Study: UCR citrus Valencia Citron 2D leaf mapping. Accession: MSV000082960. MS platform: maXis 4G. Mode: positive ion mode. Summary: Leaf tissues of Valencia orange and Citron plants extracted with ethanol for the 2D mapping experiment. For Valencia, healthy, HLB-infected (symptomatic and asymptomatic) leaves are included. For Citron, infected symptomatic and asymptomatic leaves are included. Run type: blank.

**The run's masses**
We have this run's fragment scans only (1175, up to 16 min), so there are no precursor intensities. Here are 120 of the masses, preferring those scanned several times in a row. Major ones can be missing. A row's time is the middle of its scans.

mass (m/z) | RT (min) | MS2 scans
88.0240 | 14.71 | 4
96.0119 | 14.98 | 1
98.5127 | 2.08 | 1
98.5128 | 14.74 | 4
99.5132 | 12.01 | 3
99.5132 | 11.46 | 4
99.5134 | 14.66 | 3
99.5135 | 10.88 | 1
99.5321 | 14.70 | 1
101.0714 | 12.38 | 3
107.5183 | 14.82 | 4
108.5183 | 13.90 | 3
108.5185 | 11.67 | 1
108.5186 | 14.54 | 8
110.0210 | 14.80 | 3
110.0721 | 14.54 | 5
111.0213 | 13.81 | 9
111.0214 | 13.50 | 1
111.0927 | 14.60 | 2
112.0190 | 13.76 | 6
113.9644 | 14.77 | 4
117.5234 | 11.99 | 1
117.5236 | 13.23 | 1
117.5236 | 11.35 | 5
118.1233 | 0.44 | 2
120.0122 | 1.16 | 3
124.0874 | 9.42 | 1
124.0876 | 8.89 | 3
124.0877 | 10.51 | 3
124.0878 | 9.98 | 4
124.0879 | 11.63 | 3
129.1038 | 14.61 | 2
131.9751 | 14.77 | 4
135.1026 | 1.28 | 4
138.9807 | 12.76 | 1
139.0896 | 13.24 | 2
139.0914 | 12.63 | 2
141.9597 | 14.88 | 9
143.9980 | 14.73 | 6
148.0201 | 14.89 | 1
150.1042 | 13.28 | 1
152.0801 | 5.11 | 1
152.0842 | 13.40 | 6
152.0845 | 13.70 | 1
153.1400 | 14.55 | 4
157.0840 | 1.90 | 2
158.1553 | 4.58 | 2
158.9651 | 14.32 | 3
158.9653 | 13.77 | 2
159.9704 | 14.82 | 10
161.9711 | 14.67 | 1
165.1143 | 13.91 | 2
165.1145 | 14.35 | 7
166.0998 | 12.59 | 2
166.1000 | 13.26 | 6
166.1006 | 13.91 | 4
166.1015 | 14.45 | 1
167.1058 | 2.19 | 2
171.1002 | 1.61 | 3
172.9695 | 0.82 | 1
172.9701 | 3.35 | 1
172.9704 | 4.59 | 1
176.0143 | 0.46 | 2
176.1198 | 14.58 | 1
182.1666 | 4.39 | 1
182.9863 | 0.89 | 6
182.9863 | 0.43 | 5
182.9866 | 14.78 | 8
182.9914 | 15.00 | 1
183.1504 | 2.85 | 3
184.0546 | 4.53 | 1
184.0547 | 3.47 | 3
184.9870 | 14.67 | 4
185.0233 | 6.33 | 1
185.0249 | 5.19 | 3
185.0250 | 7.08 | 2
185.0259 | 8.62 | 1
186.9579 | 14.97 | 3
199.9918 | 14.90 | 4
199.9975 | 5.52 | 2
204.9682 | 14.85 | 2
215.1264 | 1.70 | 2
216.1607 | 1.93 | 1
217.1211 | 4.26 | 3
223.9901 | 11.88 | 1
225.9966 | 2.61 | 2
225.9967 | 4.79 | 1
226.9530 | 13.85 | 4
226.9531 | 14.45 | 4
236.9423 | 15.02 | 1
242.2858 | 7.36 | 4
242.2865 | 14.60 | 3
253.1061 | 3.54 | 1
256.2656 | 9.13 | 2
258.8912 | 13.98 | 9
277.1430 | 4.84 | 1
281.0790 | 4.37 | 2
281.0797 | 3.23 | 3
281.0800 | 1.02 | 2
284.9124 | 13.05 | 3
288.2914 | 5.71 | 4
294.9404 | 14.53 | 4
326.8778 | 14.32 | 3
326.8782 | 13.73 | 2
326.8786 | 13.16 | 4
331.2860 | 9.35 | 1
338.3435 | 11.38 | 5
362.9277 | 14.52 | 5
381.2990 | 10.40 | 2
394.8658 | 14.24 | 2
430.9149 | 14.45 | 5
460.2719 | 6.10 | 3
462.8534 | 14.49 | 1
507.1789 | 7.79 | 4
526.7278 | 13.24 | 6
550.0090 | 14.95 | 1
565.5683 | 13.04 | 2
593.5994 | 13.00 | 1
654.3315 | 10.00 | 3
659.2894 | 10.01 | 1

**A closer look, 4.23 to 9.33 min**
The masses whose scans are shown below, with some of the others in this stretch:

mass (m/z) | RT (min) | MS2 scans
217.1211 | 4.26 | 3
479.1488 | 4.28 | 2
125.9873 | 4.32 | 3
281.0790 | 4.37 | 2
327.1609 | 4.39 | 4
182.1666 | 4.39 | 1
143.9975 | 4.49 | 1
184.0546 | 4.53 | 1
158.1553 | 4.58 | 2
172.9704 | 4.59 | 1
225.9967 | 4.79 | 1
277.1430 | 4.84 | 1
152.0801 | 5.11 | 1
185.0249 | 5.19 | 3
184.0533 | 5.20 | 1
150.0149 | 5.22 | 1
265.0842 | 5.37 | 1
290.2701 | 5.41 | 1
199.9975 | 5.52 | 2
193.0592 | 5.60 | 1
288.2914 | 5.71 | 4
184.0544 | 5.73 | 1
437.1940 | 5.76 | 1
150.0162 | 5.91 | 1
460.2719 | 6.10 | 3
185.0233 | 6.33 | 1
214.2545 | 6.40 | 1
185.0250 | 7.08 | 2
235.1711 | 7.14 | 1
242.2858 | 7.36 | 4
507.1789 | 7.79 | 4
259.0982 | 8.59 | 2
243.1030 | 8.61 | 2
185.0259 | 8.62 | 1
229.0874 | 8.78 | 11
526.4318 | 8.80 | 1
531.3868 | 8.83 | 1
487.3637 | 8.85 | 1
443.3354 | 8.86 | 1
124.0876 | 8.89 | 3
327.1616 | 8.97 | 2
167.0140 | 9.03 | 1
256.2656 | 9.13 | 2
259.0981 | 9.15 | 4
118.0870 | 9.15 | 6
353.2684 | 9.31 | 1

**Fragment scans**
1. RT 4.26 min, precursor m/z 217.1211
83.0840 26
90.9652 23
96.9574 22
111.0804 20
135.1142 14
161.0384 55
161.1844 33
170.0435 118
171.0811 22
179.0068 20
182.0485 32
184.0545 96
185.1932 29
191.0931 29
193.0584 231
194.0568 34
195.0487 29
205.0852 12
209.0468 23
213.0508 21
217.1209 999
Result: Best ion formula, uncertain: C12H18NaO2+. This ion alone may not settle the call.

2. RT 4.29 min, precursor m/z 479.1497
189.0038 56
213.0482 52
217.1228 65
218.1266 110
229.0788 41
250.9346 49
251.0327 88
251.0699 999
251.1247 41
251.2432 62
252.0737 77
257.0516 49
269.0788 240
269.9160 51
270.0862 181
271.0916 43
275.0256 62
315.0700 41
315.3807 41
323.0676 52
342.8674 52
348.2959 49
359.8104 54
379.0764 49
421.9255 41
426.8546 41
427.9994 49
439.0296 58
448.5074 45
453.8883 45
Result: Best ion formula, uncertain: C28H24NaO6+. The call may need more than this one scan. (p = 0.56).
Fragment ions: 217.1228 C14H17O2+

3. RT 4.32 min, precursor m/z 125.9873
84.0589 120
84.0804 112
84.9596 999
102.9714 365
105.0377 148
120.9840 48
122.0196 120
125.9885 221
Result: Likely calcium adduct ion: CaC3H4NO2+. (p = 0.65)

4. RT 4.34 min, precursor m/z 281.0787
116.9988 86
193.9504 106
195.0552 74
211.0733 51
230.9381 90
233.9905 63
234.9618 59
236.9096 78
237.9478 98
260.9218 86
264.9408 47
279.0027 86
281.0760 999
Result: Composition C15H14NaO4+; not identified further. This ion alone may not settle the call.

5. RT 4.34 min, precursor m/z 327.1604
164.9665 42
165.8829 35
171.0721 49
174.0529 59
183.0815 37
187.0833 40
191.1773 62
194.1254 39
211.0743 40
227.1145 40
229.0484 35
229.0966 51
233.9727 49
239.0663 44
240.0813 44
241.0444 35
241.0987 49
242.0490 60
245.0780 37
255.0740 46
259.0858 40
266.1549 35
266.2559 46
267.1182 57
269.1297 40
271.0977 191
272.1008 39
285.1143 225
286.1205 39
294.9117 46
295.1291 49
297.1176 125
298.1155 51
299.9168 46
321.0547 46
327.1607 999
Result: Best ion formula, uncertain: C20H23O4+. This scan alone may not settle the call.

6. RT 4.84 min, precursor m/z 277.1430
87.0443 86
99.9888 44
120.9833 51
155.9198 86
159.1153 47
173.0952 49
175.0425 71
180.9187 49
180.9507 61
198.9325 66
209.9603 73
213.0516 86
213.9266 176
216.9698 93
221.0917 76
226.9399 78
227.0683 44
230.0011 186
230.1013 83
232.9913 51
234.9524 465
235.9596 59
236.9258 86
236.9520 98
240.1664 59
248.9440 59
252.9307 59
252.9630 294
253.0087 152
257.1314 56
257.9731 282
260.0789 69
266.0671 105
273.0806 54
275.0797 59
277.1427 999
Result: Best ion formula, uncertain: C14H22NaO4+. This ion alone may not settle the call. Some main peaks are unassigned, so the spectrum may be mixed.

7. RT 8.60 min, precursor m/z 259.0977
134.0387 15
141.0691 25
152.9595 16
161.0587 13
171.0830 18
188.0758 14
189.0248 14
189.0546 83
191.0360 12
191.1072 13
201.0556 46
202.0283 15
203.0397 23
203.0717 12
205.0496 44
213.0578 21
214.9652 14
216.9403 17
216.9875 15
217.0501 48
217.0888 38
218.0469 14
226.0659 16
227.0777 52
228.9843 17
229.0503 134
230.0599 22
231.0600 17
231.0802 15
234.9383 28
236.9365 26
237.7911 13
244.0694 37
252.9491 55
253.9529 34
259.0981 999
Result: Best ion formula, uncertain: C15H15O4+.

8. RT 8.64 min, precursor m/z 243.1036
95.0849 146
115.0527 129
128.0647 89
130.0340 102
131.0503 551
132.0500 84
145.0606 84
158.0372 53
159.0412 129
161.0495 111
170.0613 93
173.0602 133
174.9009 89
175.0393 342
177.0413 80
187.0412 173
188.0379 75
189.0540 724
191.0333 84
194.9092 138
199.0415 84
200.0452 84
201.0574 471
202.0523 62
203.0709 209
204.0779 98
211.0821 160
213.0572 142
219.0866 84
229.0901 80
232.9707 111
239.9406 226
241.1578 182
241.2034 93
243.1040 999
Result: Neutral losses: C3H6 to 201.0574, C4H8 to 187.0412, C5H8 to 175.0393. No formula scored well. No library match.

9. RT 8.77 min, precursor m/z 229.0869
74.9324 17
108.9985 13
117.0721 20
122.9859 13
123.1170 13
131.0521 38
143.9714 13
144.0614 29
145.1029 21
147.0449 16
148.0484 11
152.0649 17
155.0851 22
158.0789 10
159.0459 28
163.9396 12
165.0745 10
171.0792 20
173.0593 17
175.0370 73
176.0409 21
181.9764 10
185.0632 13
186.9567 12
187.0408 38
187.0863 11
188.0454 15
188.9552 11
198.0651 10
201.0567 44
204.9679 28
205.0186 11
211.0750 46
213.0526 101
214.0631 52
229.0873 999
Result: Composition C14H13O3+; not identified further.

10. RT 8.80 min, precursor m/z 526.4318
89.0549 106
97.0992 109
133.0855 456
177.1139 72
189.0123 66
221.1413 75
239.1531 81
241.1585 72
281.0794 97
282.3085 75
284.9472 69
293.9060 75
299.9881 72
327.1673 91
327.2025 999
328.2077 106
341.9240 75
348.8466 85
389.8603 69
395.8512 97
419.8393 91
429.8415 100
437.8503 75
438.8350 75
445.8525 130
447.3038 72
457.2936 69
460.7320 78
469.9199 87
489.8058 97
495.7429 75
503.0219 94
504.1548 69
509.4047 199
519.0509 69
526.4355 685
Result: Best ion formula, uncertain: C27H60NO8+. The call may need more than this one scan. (p = 0.64).
Fragment ions: 526.4355 C27H60NO8+ (precursor); 509.4047 C27H57O8+; 327.2025 C14H31O8+; 241.1585 C17H21O+

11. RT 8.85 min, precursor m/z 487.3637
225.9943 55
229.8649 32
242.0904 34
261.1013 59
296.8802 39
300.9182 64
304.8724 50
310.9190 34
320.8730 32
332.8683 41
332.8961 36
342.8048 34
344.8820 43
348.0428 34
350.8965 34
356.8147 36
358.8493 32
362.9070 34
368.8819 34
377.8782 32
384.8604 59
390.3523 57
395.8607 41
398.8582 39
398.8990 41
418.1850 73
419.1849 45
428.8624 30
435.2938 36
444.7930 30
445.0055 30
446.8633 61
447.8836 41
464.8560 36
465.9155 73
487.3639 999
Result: Best ion formula, uncertain: C25H52NaO7+. This ion alone may not settle the call.

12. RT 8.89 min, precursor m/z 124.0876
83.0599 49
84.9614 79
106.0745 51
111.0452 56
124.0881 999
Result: Composition C6H10N3+; not identified further. This scan alone may not settle the call.

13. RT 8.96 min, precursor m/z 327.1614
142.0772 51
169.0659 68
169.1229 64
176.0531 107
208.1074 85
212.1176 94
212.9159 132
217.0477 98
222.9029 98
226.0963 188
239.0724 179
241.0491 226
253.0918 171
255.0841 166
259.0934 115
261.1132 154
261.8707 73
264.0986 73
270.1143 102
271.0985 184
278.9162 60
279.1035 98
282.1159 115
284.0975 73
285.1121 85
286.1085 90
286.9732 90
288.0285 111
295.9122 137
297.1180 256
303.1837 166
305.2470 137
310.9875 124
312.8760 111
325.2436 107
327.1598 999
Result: Composition C20H23O4+; not identified further. This scan alone may not settle the call. Some main peaks are unassigned, so the spectrum may be mixed.

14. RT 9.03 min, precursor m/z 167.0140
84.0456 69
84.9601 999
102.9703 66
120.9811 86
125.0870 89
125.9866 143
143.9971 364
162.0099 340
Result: Likely manganese adduct ion: MnC6H10NO+. (p = 0.63)

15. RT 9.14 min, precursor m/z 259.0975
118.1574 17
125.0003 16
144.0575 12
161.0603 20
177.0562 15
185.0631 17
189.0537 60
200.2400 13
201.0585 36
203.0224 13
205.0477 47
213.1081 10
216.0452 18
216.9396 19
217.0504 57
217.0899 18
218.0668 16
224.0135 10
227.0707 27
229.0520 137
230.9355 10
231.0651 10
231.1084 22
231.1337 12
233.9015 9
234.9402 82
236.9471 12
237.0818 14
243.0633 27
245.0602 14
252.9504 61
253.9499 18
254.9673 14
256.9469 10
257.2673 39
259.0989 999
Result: Neutral losses: CH4O to 227.0707, C3H6 to 217.0504. No formula scored well. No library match.

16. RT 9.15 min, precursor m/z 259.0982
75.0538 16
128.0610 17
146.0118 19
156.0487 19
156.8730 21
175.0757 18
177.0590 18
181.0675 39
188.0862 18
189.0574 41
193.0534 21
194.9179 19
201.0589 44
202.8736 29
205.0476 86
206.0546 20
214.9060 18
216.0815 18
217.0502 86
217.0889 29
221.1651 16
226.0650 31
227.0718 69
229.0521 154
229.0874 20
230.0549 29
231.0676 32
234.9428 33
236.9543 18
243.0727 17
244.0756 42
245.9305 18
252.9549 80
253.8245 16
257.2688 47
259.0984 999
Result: Best ion formula, uncertain: C15H15O4+.

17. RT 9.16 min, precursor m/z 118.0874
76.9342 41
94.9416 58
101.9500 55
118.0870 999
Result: Composition C5H12NO2+; not identified further. This scan alone may not settle the call.

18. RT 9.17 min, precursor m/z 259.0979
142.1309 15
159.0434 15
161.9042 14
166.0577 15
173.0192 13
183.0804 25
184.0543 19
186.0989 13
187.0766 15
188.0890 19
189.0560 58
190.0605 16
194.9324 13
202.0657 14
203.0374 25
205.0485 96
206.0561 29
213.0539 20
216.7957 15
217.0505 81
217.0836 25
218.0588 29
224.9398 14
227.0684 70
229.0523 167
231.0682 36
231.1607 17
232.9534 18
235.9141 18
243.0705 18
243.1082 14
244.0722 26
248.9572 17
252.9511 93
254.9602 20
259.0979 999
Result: Best ion formula, uncertain: C15H15O4+.

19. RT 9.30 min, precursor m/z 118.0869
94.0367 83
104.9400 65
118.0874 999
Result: Best ion formula, uncertain: C5H12NO2+. This scan alone may not settle the call.

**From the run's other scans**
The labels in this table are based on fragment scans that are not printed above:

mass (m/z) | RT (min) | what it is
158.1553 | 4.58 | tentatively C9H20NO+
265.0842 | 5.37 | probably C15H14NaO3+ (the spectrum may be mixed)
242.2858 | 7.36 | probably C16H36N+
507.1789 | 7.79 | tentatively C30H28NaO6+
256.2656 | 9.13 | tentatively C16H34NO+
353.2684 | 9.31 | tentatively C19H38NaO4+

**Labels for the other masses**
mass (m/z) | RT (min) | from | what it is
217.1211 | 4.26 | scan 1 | tentatively C12H18NaO2+
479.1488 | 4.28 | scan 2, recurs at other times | tentatively C28H24NaO6+ (perhaps background, or a peak's tail)
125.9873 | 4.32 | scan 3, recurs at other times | probably a calcium adduct ion (perhaps background, or a peak's tail)
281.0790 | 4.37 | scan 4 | probably C15H14NaO4+
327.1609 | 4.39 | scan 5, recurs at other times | tentatively C20H23O4+ (perhaps background, or a peak's tail)
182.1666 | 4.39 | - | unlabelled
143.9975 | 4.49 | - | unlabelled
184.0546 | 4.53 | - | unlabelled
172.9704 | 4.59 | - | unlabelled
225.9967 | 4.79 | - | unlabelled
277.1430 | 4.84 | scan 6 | tentatively C14H22NaO4+ (the spectrum may be mixed)
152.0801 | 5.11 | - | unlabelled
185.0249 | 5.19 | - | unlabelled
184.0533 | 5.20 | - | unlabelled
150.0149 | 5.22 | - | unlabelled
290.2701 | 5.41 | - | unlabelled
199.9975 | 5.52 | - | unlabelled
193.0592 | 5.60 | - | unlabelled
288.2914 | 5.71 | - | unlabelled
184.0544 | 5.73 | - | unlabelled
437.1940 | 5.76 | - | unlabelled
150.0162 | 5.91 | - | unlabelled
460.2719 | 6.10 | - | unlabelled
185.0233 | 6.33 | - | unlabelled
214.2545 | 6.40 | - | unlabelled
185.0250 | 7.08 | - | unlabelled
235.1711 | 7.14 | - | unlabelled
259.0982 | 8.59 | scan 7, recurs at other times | tentatively C15H15O4+ (perhaps background, or a peak's tail)
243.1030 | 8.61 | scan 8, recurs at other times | unlabelled (perhaps background, or a peak's tail)
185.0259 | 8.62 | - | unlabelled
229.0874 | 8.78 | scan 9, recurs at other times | probably C14H13O3+ (perhaps background, or a peak's tail)
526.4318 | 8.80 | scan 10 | tentatively C27H60NO8+
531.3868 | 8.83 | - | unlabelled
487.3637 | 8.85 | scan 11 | tentatively C25H52NaO7+
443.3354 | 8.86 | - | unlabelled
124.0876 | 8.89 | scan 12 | probably C6H10N3+
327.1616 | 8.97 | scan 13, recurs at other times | probably C20H23O4+ (the spectrum may be mixed) (perhaps background, or a peak's tail)
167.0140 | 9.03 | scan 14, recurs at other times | probably a manganese adduct ion (perhaps background, or a peak's tail)
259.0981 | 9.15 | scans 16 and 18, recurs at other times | tentatively C15H15O4+ (perhaps background, or a peak's tail)
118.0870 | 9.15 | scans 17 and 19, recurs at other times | probably C5H12NO2+ (perhaps background, or a peak's tail)